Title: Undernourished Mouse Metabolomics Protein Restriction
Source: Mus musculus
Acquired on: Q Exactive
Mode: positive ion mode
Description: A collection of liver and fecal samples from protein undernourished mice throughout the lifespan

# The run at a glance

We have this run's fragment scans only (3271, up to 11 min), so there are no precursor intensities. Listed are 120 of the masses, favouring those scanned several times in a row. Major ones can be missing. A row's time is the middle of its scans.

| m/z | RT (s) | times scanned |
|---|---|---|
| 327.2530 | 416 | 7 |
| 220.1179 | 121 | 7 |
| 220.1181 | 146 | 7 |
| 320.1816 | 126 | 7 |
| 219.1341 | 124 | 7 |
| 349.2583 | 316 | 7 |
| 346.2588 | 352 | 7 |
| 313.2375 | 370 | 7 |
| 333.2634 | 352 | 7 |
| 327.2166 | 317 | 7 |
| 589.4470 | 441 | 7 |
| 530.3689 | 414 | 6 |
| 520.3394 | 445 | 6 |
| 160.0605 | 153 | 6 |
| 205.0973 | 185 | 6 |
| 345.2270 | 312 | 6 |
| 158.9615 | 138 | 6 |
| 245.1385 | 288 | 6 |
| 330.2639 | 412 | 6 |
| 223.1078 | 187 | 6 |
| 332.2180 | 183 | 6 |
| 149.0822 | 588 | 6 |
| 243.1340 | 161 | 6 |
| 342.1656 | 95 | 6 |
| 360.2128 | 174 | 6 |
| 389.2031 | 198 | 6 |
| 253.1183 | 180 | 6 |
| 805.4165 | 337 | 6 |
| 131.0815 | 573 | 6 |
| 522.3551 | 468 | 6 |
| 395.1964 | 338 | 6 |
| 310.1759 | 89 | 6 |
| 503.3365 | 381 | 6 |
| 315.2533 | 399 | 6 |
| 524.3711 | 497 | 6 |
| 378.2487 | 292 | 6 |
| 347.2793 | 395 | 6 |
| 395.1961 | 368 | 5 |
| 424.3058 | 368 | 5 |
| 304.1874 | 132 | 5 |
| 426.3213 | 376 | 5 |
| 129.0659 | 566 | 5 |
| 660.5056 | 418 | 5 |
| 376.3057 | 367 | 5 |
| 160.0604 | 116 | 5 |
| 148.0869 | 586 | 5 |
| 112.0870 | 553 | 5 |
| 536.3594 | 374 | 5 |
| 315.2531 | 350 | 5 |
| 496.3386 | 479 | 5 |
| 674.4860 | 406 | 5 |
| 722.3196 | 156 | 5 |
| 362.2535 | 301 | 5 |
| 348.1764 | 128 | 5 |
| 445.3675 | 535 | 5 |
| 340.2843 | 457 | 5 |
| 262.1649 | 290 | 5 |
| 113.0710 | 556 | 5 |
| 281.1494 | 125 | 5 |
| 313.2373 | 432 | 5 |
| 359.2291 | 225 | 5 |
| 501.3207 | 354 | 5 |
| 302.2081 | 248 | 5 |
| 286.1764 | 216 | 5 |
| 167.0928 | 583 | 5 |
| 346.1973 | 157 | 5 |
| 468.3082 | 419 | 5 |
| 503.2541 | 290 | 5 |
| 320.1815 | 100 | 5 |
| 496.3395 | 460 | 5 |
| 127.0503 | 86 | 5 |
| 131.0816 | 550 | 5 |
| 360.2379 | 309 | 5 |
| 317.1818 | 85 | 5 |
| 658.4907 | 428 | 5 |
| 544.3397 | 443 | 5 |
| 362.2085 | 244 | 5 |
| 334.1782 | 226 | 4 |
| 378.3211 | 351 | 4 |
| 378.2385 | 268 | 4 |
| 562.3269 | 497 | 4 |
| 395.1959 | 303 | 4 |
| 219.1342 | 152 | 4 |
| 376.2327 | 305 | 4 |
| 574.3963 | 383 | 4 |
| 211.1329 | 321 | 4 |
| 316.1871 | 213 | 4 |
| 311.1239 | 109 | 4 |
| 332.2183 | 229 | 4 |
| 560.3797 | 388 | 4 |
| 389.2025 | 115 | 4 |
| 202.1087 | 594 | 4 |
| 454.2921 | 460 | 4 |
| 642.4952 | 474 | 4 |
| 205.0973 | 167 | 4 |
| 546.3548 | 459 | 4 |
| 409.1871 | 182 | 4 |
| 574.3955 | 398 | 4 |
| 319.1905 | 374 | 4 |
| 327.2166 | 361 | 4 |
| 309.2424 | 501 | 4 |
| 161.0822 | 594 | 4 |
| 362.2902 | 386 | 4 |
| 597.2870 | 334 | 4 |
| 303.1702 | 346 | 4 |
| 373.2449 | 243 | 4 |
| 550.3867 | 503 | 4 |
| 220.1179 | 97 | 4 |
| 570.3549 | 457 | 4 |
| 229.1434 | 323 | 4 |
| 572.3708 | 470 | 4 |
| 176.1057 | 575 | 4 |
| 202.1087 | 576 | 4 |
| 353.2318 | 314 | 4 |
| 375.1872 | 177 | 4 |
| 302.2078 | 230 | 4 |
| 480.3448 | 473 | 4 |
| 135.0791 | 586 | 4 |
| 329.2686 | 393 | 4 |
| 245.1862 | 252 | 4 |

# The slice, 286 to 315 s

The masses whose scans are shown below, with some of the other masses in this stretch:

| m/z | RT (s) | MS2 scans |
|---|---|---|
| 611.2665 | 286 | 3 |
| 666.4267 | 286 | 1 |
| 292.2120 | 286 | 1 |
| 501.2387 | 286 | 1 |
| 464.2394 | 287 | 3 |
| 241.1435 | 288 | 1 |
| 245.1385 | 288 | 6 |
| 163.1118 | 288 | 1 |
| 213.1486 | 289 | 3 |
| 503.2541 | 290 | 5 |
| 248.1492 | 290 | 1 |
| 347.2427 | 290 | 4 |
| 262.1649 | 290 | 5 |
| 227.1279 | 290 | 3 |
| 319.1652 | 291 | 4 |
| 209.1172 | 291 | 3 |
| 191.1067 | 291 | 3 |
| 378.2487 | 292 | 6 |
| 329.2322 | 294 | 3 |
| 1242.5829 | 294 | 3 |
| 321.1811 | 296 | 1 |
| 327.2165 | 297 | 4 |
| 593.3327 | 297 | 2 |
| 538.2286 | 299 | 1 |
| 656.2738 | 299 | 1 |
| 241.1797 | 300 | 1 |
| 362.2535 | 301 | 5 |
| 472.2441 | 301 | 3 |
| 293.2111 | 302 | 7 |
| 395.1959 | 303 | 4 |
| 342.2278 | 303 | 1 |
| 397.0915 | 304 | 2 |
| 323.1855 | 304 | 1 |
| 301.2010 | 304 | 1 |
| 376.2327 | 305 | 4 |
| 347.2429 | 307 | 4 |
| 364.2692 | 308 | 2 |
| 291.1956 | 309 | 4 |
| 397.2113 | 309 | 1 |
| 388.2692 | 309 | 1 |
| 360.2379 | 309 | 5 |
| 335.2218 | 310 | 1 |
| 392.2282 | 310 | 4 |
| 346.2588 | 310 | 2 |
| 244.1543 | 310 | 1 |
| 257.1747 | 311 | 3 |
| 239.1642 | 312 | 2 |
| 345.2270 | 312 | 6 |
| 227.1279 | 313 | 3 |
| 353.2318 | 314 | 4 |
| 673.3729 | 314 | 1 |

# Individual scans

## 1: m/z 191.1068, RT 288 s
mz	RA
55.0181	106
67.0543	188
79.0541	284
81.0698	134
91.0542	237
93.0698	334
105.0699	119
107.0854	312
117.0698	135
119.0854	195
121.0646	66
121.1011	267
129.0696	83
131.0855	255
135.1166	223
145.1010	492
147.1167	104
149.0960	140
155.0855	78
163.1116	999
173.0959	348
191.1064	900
Ion formula C12H15O2+; adduct and structure open.
Peak formulas, by exact mass:
- m/z 55.0181 C3H3O+
- m/z 67.0543 C5H7+
- m/z 79.0541 C6H7+
- m/z 81.0698 C6H9+
- m/z 91.0542 C7H7+
- m/z 93.0698 C7H9+
- m/z 105.0699 C8H9+
- m/z 107.0854 C8H11+
- m/z 117.0698 C9H9+
- m/z 119.0854 C9H11+
- m/z 121.0646 C8H9O+
- m/z 121.1011 C9H13+
- m/z 129.0696 C10H9+
- m/z 131.0855 C10H11+
- m/z 135.1166 C10H15+
- m/z 145.1010 C11H13+
- m/z 147.1167 C11H15+
- m/z 149.0960 C10H13O+
- m/z 155.0855 C12H11+
- m/z 163.1116 C11H15O+
- m/z 173.0959 C12H13O+
- m/z 191.1064 C12H15O2+ (precursor)

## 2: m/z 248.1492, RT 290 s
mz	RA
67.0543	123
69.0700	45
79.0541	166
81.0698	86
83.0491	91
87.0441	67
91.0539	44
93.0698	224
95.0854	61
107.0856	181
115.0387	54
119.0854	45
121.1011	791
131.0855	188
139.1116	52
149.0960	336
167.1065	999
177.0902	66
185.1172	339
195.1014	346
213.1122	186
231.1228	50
C11H22NO5+; most likely C11H18O5 as [M+NH4]+. No structure assigned.
Peak formulas, by exact mass:
- m/z 67.0543 C5H7+
- m/z 69.0700 C5H9+
- m/z 79.0541 C6H7+
- m/z 81.0698 C6H9+
- m/z 83.0491 C5H7O+
- m/z 87.0441 C4H7O2+
- m/z 91.0539 C7H7+
- m/z 93.0698 C7H9+
- m/z 95.0854 C7H11+
- m/z 107.0856 C8H11+
- m/z 115.0387 C5H7O3+
- m/z 119.0854 C9H11+
- m/z 121.1011 C9H13+
- m/z 131.0855 C10H11+
- m/z 139.1116 C9H15O+
- m/z 149.0960 C10H13O+
- m/z 167.1065 C10H15O2+
- m/z 177.0902 C11H13O2+
- m/z 185.1172 C10H17O3+
- m/z 195.1014 C11H15O3+
- m/z 213.1122 C11H17O4+
- m/z 231.1228 C11H19O5+

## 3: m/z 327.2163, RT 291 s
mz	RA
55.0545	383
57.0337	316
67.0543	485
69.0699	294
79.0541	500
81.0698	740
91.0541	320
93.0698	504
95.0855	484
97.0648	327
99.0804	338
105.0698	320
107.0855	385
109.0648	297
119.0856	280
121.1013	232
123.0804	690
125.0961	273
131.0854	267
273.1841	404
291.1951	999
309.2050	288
Ion formula C18H31O5+; adduct and structure open.
Peak formulas, by exact mass:
- m/z 55.0545 C4H7+
- m/z 57.0337 C3H5O+
- m/z 67.0543 C5H7+
- m/z 69.0699 C5H9+
- m/z 79.0541 C6H7+
- m/z 81.0698 C6H9+
- m/z 91.0541 C7H7+
- m/z 93.0698 C7H9+
- m/z 95.0855 C7H11+
- m/z 97.0648 C6H9O+
- m/z 99.0804 C6H11O+
- m/z 105.0698 C8H9+
- m/z 107.0855 C8H11+
- m/z 109.0648 C7H9O+
- m/z 119.0856 C9H11+
- m/z 121.1013 C9H13+
- m/z 123.0804 C8H11O+
- m/z 125.0961 C8H13O+
- m/z 131.0854 C10H11+
- m/z 273.1841 C18H25O2+
- m/z 291.1951 C18H27O3+
- m/z 309.2050 C18H29O4+

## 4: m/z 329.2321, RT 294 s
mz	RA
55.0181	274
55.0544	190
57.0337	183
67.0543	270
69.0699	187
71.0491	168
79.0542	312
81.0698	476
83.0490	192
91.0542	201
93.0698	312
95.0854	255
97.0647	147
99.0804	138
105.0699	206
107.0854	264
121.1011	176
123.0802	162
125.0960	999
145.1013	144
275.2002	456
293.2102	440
Ion formula C18H33O5+; adduct and structure open.
Peak formulas, by exact mass:
- m/z 55.0181 C3H3O+
- m/z 55.0544 C4H7+
- m/z 57.0337 C3H5O+
- m/z 67.0543 C5H7+
- m/z 69.0699 C5H9+
- m/z 71.0491 C4H7O+
- m/z 79.0542 C6H7+
- m/z 81.0698 C6H9+
- m/z 83.0490 C5H7O+
- m/z 91.0542 C7H7+
- m/z 93.0698 C7H9+
- m/z 95.0854 C7H11+
- m/z 97.0647 C6H9O+
- m/z 99.0804 C6H11O+
- m/z 105.0699 C8H9+
- m/z 107.0854 C8H11+
- m/z 121.1011 C9H13+
- m/z 123.0802 C8H11O+
- m/z 125.0960 C8H13O+
- m/z 145.1013 C11H13+
- m/z 275.2002 C18H27O2+
- m/z 293.2102 C18H29O3+

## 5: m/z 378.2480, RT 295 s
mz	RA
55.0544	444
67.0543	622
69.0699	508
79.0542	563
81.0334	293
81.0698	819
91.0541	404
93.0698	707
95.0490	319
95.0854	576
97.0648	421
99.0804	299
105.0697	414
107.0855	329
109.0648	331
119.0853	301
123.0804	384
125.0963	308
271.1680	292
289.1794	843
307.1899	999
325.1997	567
C18H36NO7+; most likely C18H32O7 as [M+NH4]+. No structure assigned.
Peak formulas, by exact mass:
- m/z 55.0544 C4H7+
- m/z 67.0543 C5H7+
- m/z 69.0699 C5H9+
- m/z 79.0542 C6H7+
- m/z 81.0334 C5H5O+
- m/z 81.0698 C6H9+
- m/z 91.0541 C7H7+
- m/z 93.0698 C7H9+
- m/z 95.0490 C6H7O+
- m/z 95.0854 C7H11+
- m/z 97.0648 C6H9O+
- m/z 99.0804 C6H11O+
- m/z 105.0697 C8H9+
- m/z 107.0855 C8H11+
- m/z 109.0648 C7H9O+
- m/z 119.0853 C9H11+
- m/z 123.0804 C8H11O+
- m/z 125.0963 C8H13O+
- m/z 289.1794 C18H25O3+
- m/z 307.1899 C18H27O4+
- m/z 325.1997 C18H29O5+

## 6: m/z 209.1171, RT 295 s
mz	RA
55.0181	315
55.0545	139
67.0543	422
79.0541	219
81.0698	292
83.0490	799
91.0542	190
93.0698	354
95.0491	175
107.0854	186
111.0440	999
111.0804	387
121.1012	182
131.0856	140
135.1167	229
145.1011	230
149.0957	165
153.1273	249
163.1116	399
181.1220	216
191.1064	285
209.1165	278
Ion formula C12H17O3+; adduct and structure open. May be an in-source fragment.
Peak formulas, by exact mass:
- m/z 55.0181 C3H3O+
- m/z 55.0545 C4H7+
- m/z 67.0543 C5H7+
- m/z 79.0541 C6H7+
- m/z 81.0698 C6H9+
- m/z 83.0490 C5H7O+
- m/z 91.0542 C7H7+
- m/z 93.0698 C7H9+
- m/z 95.0491 C6H7O+
- m/z 107.0854 C8H11+
- m/z 111.0440 C6H7O2+
- m/z 111.0804 C7H11O+
- m/z 121.1012 C9H13+
- m/z 131.0856 C10H11+
- m/z 135.1167 C10H15+
- m/z 145.1011 C11H13+
- m/z 149.0957 C10H13O+
- m/z 153.1273 C10H17O+
- m/z 163.1116 C11H15O+
- m/z 181.1220 C11H17O2+
- m/z 191.1064 C12H15O2+
- m/z 209.1165 C12H17O3+ (precursor)

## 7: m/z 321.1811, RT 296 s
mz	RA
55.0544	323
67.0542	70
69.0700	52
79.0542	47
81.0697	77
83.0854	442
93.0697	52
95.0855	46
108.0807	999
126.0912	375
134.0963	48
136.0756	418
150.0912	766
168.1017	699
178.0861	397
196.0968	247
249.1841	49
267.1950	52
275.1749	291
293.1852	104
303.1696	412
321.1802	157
C17H25N2O4+; most likely C17H24N2O4 as [M+H]+. No structure assigned.
Peak formulas, by exact mass:
- m/z 55.0544 C4H7+
- m/z 67.0542 C5H7+
- m/z 69.0700 C5H9+
- m/z 79.0542 C6H7+
- m/z 81.0697 C6H9+
- m/z 83.0854 C6H11+
- m/z 93.0697 C7H9+
- m/z 95.0855 C7H11+
- m/z 108.0807 C7H10N+
- m/z 126.0912 C7H12NO+
- m/z 134.0963 C9H12N+
- m/z 136.0756 C8H10NO+
- m/z 150.0912 C9H12NO+
- m/z 168.1017 C9H14NO2+
- m/z 178.0861 C10H12NO2+
- m/z 196.0968 C10H14NO3+
- m/z 249.1841 C16H25O2+
- m/z 275.1749 C16H23N2O2+
- m/z 293.1852 C16H25N2O3+
- m/z 303.1696 C17H23N2O3+
- m/z 321.1802 C17H25N2O4+ (precursor)

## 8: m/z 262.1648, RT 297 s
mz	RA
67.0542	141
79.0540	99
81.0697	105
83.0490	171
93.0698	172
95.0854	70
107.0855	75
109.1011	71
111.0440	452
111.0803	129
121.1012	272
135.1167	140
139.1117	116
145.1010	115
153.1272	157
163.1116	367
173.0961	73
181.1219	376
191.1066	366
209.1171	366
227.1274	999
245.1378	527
C12H24NO5+; most likely C12H20O5 as [M+NH4]+. No structure assigned.
Peak formulas, by exact mass:
- m/z 67.0542 C5H7+
- m/z 79.0540 C6H7+
- m/z 81.0697 C6H9+
- m/z 83.0490 C5H7O+
- m/z 93.0698 C7H9+
- m/z 95.0854 C7H11+
- m/z 107.0855 C8H11+
- m/z 109.1011 C8H13+
- m/z 111.0440 C6H7O2+
- m/z 111.0803 C7H11O+
- m/z 121.1012 C9H13+
- m/z 135.1167 C10H15+
- m/z 139.1117 C9H15O+
- m/z 145.1010 C11H13+
- m/z 153.1272 C10H17O+
- m/z 163.1116 C11H15O+
- m/z 173.0961 C12H13O+
- m/z 181.1219 C11H17O2+
- m/z 191.1066 C12H15O2+
- m/z 209.1171 C12H17O3+
- m/z 227.1274 C12H19O4+
- m/z 245.1378 C12H21O5+

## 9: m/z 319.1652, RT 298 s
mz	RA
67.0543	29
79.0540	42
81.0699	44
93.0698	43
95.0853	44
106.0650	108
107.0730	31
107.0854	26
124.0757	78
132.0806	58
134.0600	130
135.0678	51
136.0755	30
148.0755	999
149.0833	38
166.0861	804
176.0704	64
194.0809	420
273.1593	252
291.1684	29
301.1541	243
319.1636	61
C17H23N2O4+; most likely C17H22N2O4 as [M+H]+. No structure assigned.
Peak formulas, by exact mass:
- m/z 79.0540 C6H7+
- m/z 81.0699 C6H9+
- m/z 93.0698 C7H9+
- m/z 95.0853 C7H11+
- m/z 106.0650 C7H8N+
- m/z 124.0757 C7H10NO+
- m/z 132.0806 C9H10N+
- m/z 134.0600 C8H8NO+
- m/z 148.0755 C9H10NO+
- m/z 166.0861 C9H12NO2+
- m/z 176.0704 C10H10NO2+
- m/z 194.0809 C10H12NO3+
- m/z 273.1593 C16H21N2O2+
- m/z 301.1541 C17H21N2O3+
- m/z 319.1636 C17H23N2O4+ (precursor)

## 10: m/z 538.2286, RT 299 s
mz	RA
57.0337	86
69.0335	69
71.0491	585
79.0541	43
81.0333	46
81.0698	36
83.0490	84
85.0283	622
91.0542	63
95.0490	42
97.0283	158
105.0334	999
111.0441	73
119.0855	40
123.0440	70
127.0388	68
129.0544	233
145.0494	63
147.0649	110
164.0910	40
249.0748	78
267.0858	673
C26H36NO11+; most likely C26H32O11 as [M+NH4]+. No structure assigned.
Peak formulas, by exact mass:
- m/z 57.0337 C3H5O+
- m/z 69.0335 C4H5O+
- m/z 71.0491 C4H7O+
- m/z 79.0541 C6H7+
- m/z 81.0333 C5H5O+
- m/z 83.0490 C5H7O+
- m/z 85.0283 C4H5O2+
- m/z 91.0542 C7H7+
- m/z 95.0490 C6H7O+
- m/z 97.0283 C5H5O2+
- m/z 105.0334 C7H5O+
- m/z 111.0441 C6H7O2+
- m/z 123.0440 C7H7O2+
- m/z 127.0388 C6H7O3+
- m/z 129.0544 C6H9O3+
- m/z 145.0494 C6H9O4+
- m/z 147.0649 C6H11O4+
- m/z 249.0748 C13H13O5+
- m/z 267.0858 C13H15O6+

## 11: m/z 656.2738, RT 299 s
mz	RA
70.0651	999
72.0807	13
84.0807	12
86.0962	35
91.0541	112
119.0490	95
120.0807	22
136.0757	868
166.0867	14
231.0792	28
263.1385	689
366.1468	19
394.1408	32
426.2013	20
C32H42N5O8S+; most likely C32H41N5O8S as [M+H]+. No structure assigned.
Peak formulas, by exact mass:
- m/z 70.0651 C4H8N+
- m/z 91.0541 C7H7+
- m/z 119.0490 C8H7O+
- m/z 136.0757 C8H10NO+
- m/z 263.1385 C14H19N2O3+

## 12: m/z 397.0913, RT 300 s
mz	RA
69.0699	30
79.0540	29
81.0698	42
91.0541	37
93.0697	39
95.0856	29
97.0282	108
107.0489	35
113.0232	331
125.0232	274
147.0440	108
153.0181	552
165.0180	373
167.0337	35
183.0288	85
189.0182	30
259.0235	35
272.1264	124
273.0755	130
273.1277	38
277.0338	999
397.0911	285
C21H17O8+; most likely C21H16O8 as [M+H]+. No structure assigned.
Peak formulas, by exact mass:
- m/z 81.0698 C6H9+
- m/z 97.0282 C5H5O2+
- m/z 113.0232 C5H5O3+
- m/z 125.0232 C6H5O3+
- m/z 147.0440 C9H7O2+
- m/z 153.0181 C7H5O4+
- m/z 165.0180 C8H5O4+
- m/z 183.0288 C8H7O5+
- m/z 273.0755 C15H13O5+
- m/z 277.0338 C13H9O7+
- m/z 397.0911 C21H17O8+ (precursor)

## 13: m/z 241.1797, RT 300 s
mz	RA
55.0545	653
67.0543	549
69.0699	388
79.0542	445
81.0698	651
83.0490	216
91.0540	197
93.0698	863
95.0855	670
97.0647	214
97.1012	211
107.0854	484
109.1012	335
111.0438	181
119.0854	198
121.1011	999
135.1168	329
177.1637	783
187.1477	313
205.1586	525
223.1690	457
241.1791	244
Ion formula C14H25O3+; adduct and structure open.
Peak formulas, by exact mass:
- m/z 55.0545 C4H7+
- m/z 67.0543 C5H7+
- m/z 69.0699 C5H9+
- m/z 79.0542 C6H7+
- m/z 81.0698 C6H9+
- m/z 83.0490 C5H7O+
- m/z 91.0540 C7H7+
- m/z 93.0698 C7H9+
- m/z 95.0855 C7H11+
- m/z 97.0647 C6H9O+
- m/z 97.1012 C7H13+
- m/z 107.0854 C8H11+
- m/z 109.1012 C8H13+
- m/z 111.0438 C6H7O2+
- m/z 119.0854 C9H11+
- m/z 121.1011 C9H13+
- m/z 135.1168 C10H15+
- m/z 177.1637 C13H21+
- m/z 187.1477 C14H19+
- m/z 205.1586 C14H21O+
- m/z 223.1690 C14H23O2+
- m/z 241.1791 C14H25O3+ (precursor)

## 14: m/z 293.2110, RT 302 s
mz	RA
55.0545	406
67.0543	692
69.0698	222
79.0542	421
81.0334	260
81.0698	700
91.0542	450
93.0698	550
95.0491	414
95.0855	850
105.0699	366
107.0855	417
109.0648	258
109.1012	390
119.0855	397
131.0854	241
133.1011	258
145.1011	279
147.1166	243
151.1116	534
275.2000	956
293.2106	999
Ion formula C18H29O3+; adduct and structure open. Class: Fatty Acyls.
Peak formulas, by exact mass:
- m/z 55.0545 C4H7+
- m/z 67.0543 C5H7+
- m/z 69.0698 C5H9+
- m/z 79.0542 C6H7+
- m/z 81.0334 C5H5O+
- m/z 81.0698 C6H9+
- m/z 91.0542 C7H7+
- m/z 93.0698 C7H9+
- m/z 95.0491 C6H7O+
- m/z 95.0855 C7H11+
- m/z 105.0699 C8H9+
- m/z 107.0855 C8H11+
- m/z 109.0648 C7H9O+
- m/z 109.1012 C8H13+
- m/z 119.0855 C9H11+
- m/z 131.0854 C10H11+
- m/z 133.1011 C10H13+
- m/z 145.1011 C11H13+
- m/z 147.1166 C11H15+
- m/z 151.1116 C10H15O+
- m/z 275.2000 C18H27O2+
- m/z 293.2106 C18H29O3+ (precursor)

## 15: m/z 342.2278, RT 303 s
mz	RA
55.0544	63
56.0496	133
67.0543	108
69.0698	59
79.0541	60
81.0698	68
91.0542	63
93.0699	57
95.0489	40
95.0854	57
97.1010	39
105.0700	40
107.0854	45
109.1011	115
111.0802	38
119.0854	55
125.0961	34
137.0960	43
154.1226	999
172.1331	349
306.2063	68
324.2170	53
C18H32NO5+; most likely C18H31NO5 as [M+H]+. No structure assigned.
Peak formulas, by exact mass:
- m/z 55.0544 C4H7+
- m/z 56.0496 C3H6N+
- m/z 67.0543 C5H7+
- m/z 69.0698 C5H9+
- m/z 79.0541 C6H7+
- m/z 81.0698 C6H9+
- m/z 91.0542 C7H7+
- m/z 93.0699 C7H9+
- m/z 95.0854 C7H11+
- m/z 105.0700 C8H9+
- m/z 107.0854 C8H11+
- m/z 109.1011 C8H13+
- m/z 119.0854 C9H11+
- m/z 137.0960 C9H13O+
- m/z 154.1226 C9H16NO+
- m/z 172.1331 C9H18NO2+
- m/z 306.2063 C18H28NO3+
- m/z 324.2170 C18H30NO4+
Possible structures for C18H31NO5 [M+H]+ (probability):
- 12% O=C(O)CCCCCCCC(=O)NCC1(CC(=O)O)CCCCC1 (in silico)
- 88% none of these

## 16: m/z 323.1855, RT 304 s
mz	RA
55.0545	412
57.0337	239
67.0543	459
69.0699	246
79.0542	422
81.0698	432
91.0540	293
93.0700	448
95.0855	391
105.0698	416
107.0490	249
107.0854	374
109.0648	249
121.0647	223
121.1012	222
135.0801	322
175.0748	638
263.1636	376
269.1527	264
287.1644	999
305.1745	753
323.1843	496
Ion formula C18H27O5+; adduct and structure open.
Peak formulas, by exact mass:
- m/z 55.0545 C4H7+
- m/z 57.0337 C3H5O+
- m/z 67.0543 C5H7+
- m/z 69.0699 C5H9+
- m/z 79.0542 C6H7+
- m/z 81.0698 C6H9+
- m/z 91.0540 C7H7+
- m/z 93.0700 C7H9+
- m/z 95.0855 C7H11+
- m/z 105.0698 C8H9+
- m/z 107.0490 C7H7O+
- m/z 107.0854 C8H11+
- m/z 109.0648 C7H9O+
- m/z 121.0647 C8H9O+
- m/z 121.1012 C9H13+
- m/z 135.0801 C9H11O+
- m/z 175.0748 C11H11O2+
- m/z 263.1636 C16H23O3+
- m/z 269.1527 C18H21O2+
- m/z 287.1644 C18H23O3+
- m/z 305.1745 C18H25O4+
- m/z 323.1843 C18H27O5+ (precursor)

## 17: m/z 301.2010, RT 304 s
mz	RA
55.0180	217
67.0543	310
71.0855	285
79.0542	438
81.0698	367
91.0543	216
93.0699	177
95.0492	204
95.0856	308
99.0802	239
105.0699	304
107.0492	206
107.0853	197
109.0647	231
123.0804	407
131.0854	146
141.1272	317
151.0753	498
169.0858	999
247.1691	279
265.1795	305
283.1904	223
C16H29O5+; most likely C16H28O5 as [M+H]+. No structure assigned.
Peak formulas, by exact mass:
- m/z 55.0180 C3H3O+
- m/z 67.0543 C5H7+
- m/z 71.0855 C5H11+
- m/z 79.0542 C6H7+
- m/z 81.0698 C6H9+
- m/z 91.0543 C7H7+
- m/z 93.0699 C7H9+
- m/z 95.0492 C6H7O+
- m/z 95.0856 C7H11+
- m/z 99.0802 C6H11O+
- m/z 105.0699 C8H9+
- m/z 107.0492 C7H7O+
- m/z 107.0853 C8H11+
- m/z 109.0647 C7H9O+
- m/z 123.0804 C8H11O+
- m/z 131.0854 C10H11+
- m/z 141.1272 C9H17O+
- m/z 151.0753 C9H11O2+
- m/z 169.0858 C9H13O3+
- m/z 247.1691 C16H23O2+
- m/z 265.1795 C16H25O3+
- m/z 283.1904 C16H27O4+
Possible structures for C16H28O5 [M+H]+ (probability):
- 10% CCCCCC(=O)CCC1C(O)CC(O)C1CCC(=O)O
- 90% none of these

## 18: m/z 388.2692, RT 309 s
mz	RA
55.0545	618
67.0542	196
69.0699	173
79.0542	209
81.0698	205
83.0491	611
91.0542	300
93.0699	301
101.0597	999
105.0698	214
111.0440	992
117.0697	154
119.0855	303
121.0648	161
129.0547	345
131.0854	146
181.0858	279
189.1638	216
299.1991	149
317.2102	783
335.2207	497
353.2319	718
Tentatively 6-keto-PGF1a, CCCCCC(O)C=CC1C(O)CC(O)C1CC(=O)CCCCC(=O)O (C20H34O6, [M+NH4]+).
Peak formulas, by exact mass:
- m/z 55.0545 C4H7+
- m/z 67.0542 C5H7+
- m/z 69.0699 C5H9+
- m/z 79.0542 C6H7+
- m/z 81.0698 C6H9+
- m/z 83.0491 C5H7O+
- m/z 91.0542 C7H7+
- m/z 93.0699 C7H9+
- m/z 101.0597 C5H9O2+
- m/z 105.0698 C8H9+
- m/z 111.0440 C6H7O2+
- m/z 117.0697 C9H9+
- m/z 119.0855 C9H11+
- m/z 121.0648 C8H9O+
- m/z 129.0547 C6H9O3+
- m/z 131.0854 C10H11+
- m/z 181.0858 C10H13O3+
- m/z 189.1638 C14H21+
- m/z 317.2102 C20H29O3+
- m/z 335.2207 C20H31O4+
- m/z 353.2319 C20H33O5+
Possible structures for C20H34O6 [M+NH4]+ (probability):
- 61% 6-keto-PGF1a, CCCCCC(O)C=CC1C(O)CC(O)C1CC(=O)CCCCC(=O)O
- 5% CCCCCC(O)C=CC1C(O)CC2OC(C(O)CCCC(=O)O)CC21
- 4% CCCCCC=CCC(O)C=CC(O)C1CC(O)C(CCCC(=O)O)O1
- 30% none of these

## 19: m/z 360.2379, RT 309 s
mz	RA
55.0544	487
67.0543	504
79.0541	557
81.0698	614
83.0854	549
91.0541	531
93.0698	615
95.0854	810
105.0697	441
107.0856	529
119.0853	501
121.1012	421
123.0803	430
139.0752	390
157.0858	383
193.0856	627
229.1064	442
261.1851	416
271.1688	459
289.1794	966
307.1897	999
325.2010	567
Ion formula C18H34NO6+; adduct and structure open.
Peak formulas, by exact mass:
- m/z 55.0544 C4H7+
- m/z 67.0543 C5H7+
- m/z 79.0541 C6H7+
- m/z 81.0698 C6H9+
- m/z 83.0854 C6H11+
- m/z 91.0541 C7H7+
- m/z 93.0698 C7H9+
- m/z 95.0854 C7H11+
- m/z 105.0697 C8H9+
- m/z 107.0856 C8H11+
- m/z 119.0853 C9H11+
- m/z 121.1012 C9H13+
- m/z 123.0803 C8H11O+
- m/z 139.0752 C8H11O2+
- m/z 157.0858 C8H13O3+
- m/z 193.0856 C11H13O3+
- m/z 229.1064 C11H17O5+
- m/z 261.1851 C17H25O2+
- m/z 271.1688 C18H23O2+
- m/z 289.1794 C18H25O3+
- m/z 307.1897 C18H27O4+
- m/z 325.2010 C18H29O5+

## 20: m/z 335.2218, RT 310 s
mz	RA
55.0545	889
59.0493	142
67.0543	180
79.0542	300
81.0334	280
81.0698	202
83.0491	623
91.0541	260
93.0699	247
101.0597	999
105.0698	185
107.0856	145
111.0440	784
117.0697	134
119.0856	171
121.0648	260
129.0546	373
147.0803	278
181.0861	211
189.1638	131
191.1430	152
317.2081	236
Comes out with scan 18, and the two masses fit one molecule, C20H34O6, as [M+NH4]+ there and [M+H-2H2O]+ here. That would make the ion C20H31O4+.
Peak formulas, by exact mass:
- m/z 55.0545 C4H7+
- m/z 59.0493 C3H7O+
- m/z 67.0543 C5H7+
- m/z 79.0542 C6H7+
- m/z 81.0334 C5H5O+
- m/z 81.0698 C6H9+
- m/z 83.0491 C5H7O+
- m/z 91.0541 C7H7+
- m/z 93.0699 C7H9+
- m/z 101.0597 C5H9O2+
- m/z 105.0698 C8H9+
- m/z 107.0856 C8H11+
- m/z 111.0440 C6H7O2+
- m/z 117.0697 C9H9+
- m/z 119.0856 C9H11+
- m/z 121.0648 C8H9O+
- m/z 129.0546 C6H9O3+
- m/z 147.0803 C10H11O+
- m/z 181.0861 C10H13O3+
- m/z 189.1638 C14H21+
- m/z 191.1430 C13H19O+

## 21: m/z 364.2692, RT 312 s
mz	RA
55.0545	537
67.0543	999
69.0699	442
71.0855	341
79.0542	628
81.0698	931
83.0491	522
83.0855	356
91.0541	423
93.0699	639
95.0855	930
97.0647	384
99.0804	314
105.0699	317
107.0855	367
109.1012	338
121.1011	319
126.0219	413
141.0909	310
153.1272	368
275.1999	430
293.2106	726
C18H38NO6+; most likely C18H34O6 as [M+NH4]+. No structure assigned.
Peak formulas, by exact mass:
- m/z 55.0545 C4H7+
- m/z 67.0543 C5H7+
- m/z 69.0699 C5H9+
- m/z 71.0855 C5H11+
- m/z 79.0542 C6H7+
- m/z 81.0698 C6H9+
- m/z 83.0491 C5H7O+
- m/z 83.0855 C6H11+
- m/z 91.0541 C7H7+
- m/z 93.0699 C7H9+
- m/z 95.0855 C7H11+
- m/z 97.0647 C6H9O+
- m/z 99.0804 C6H11O+
- m/z 105.0699 C8H9+
- m/z 107.0855 C8H11+
- m/z 109.1012 C8H13+
- m/z 121.1011 C9H13+
- m/z 141.0909 C8H13O2+
- m/z 153.1272 C10H17O+
- m/z 275.1999 C18H27O2+
- m/z 293.2106 C18H29O3+

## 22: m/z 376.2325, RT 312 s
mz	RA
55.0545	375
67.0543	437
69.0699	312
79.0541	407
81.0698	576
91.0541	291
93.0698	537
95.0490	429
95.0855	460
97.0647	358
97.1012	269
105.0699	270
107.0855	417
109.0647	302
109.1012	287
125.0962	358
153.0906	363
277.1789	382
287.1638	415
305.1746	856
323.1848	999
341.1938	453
C18H34NO7+; most likely C18H30O7 as [M+NH4]+. No structure assigned.
Peak formulas, by exact mass:
- m/z 55.0545 C4H7+
- m/z 67.0543 C5H7+
- m/z 69.0699 C5H9+
- m/z 79.0541 C6H7+
- m/z 81.0698 C6H9+
- m/z 91.0541 C7H7+
- m/z 93.0698 C7H9+
- m/z 95.0490 C6H7O+
- m/z 95.0855 C7H11+
- m/z 97.0647 C6H9O+
- m/z 97.1012 C7H13+
- m/z 105.0699 C8H9+
- m/z 107.0855 C8H11+
- m/z 109.0647 C7H9O+
- m/z 109.1012 C8H13+
- m/z 125.0962 C8H13O+
- m/z 153.0906 C9H13O2+
- m/z 277.1789 C17H25O3+
- m/z 287.1638 C18H23O3+
- m/z 305.1746 C18H25O4+
- m/z 323.1848 C18H27O5+

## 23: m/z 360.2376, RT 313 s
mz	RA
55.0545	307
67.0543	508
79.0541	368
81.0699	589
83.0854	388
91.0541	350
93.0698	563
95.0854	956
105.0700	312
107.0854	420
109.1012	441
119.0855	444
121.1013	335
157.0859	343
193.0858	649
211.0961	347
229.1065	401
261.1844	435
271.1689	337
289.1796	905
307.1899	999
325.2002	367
C18H34NO6+; most likely C18H30O6 as [M+NH4]+. No structure assigned.
Peak formulas, by exact mass:
- m/z 55.0545 C4H7+
- m/z 67.0543 C5H7+
- m/z 79.0541 C6H7+
- m/z 81.0699 C6H9+
- m/z 83.0854 C6H11+
- m/z 91.0541 C7H7+
- m/z 93.0698 C7H9+
- m/z 95.0854 C7H11+
- m/z 105.0700 C8H9+
- m/z 107.0854 C8H11+
- m/z 109.1012 C8H13+
- m/z 119.0855 C9H11+
- m/z 121.1013 C9H13+
- m/z 157.0859 C8H13O3+
- m/z 193.0858 C11H13O3+
- m/z 229.1065 C11H17O5+
- m/z 261.1844 C17H25O2+
- m/z 271.1689 C18H23O2+
- m/z 289.1796 C18H25O3+
- m/z 307.1899 C18H27O4+
- m/z 325.2002 C18H29O5+

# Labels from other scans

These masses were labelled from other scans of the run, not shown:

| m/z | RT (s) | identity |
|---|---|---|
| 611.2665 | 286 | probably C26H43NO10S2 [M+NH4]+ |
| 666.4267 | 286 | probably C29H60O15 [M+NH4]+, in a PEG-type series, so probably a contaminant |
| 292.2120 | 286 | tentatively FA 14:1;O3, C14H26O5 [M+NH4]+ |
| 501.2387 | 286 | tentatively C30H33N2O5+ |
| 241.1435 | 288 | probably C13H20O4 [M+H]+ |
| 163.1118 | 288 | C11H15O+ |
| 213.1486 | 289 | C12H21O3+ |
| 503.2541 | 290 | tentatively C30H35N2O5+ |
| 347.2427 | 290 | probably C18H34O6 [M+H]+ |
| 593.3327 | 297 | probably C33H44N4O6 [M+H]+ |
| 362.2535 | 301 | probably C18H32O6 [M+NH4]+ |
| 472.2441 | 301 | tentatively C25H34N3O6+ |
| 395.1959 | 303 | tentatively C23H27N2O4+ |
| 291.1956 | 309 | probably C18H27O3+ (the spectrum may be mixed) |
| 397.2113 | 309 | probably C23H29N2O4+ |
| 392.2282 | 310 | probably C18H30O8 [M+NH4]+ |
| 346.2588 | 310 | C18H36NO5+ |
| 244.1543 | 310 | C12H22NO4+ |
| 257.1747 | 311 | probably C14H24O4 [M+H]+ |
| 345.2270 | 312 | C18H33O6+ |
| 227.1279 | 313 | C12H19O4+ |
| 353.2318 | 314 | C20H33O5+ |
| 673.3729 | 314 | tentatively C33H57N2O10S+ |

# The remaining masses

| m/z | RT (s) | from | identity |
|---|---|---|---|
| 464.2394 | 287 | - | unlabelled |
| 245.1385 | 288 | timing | probably [M+H]+ of the molecule that gives 262.1649 (C12H20O5) |
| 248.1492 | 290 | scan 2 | probably C11H18O5 [M+NH4]+ |
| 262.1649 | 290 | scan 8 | probably C12H20O5 [M+NH4]+ |
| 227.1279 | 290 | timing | probably [M+H-H2O]+ of the molecule that gives 262.1649 (C12H20O5) |
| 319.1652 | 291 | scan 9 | probably C17H22N2O4 [M+H]+ |
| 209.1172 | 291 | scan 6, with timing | probably [M+H-2H2O]+ of the molecule that gives 262.1649 (C12H20O5) |
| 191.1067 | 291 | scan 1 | C12H15O2+ |
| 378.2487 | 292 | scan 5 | probably C18H32O7 [M+NH4]+ |
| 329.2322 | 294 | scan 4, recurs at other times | C18H33O5+ (perhaps background, or a peak's tail) |
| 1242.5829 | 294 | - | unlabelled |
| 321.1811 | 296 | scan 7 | probably C17H24N2O4 [M+H]+ |
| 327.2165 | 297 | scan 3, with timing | probably [M+H-H2O]+ of the molecule that gives 362.2535 (C18H32O6) |
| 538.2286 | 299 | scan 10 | probably C26H32O11 [M+NH4]+ |
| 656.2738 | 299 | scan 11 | probably C32H41N5O8S [M+H]+ |
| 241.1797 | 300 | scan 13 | C14H25O3+ |
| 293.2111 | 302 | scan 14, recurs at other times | C18H29O3+ (perhaps background, or a peak's tail) |
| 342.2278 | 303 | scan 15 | probably C18H31NO5 [M+H]+ |
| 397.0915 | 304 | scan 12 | probably C21H16O8 [M+H]+ |
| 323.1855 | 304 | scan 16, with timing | probably [M+H-2H2O]+ of the molecule that gives 376.2327 (C18H30O7) |
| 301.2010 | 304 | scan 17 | probably C16H28O5 [M+H]+ |
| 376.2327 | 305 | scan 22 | probably C18H30O7 [M+NH4]+ |
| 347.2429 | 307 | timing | probably [M+H]+ of the molecule that gives 364.2692 (C18H34O6) |
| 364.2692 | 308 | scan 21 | probably C18H34O6 [M+NH4]+ |
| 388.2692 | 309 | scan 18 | tentatively 6-keto-PGF1a, C20H34O6 [M+NH4]+ |
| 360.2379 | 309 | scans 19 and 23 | probably C18H30O6 [M+NH4]+ |
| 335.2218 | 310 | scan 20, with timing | probably [M+H-2H2O]+ of the molecule that gives 388.2692 (tentatively 6-keto-PGF1a) |
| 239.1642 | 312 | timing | probably [M+H-H2O]+ of the molecule that gives 257.1747 (C14H24O4) |

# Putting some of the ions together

- At 290 s, 4 masses probably come from one molecule, C12H20O5: 262.1649 [M+NH4]+, 245.1385 [M+H]+, 227.1279 [M+H-H2O]+ and 209.1172 [M+H-2H2O]+.
- At 301 s, 2 masses probably come from one molecule, C18H32O6: 362.2535 [M+NH4]+ and 327.2165 [M+H-H2O]+.
- At 305 s, 2 masses probably come from one molecule, C18H30O7: 376.2327 [M+NH4]+ and 323.1855 [M+H-2H2O]+.
- At 308 s, 2 masses probably come from one molecule, C18H34O6: 364.2692 [M+NH4]+ and 347.2429 [M+H]+.
- At 309 s, 2 masses probably come from one molecule, tentatively 6-keto-PGF1a (C20H34O6): 388.2692 [M+NH4]+ and 335.2218 [M+H-2H2O]+.
- At 311 s, 2 masses probably come from one molecule, C14H24O4: 257.1747 [M+H]+ and 239.1642 [M+H-H2O]+.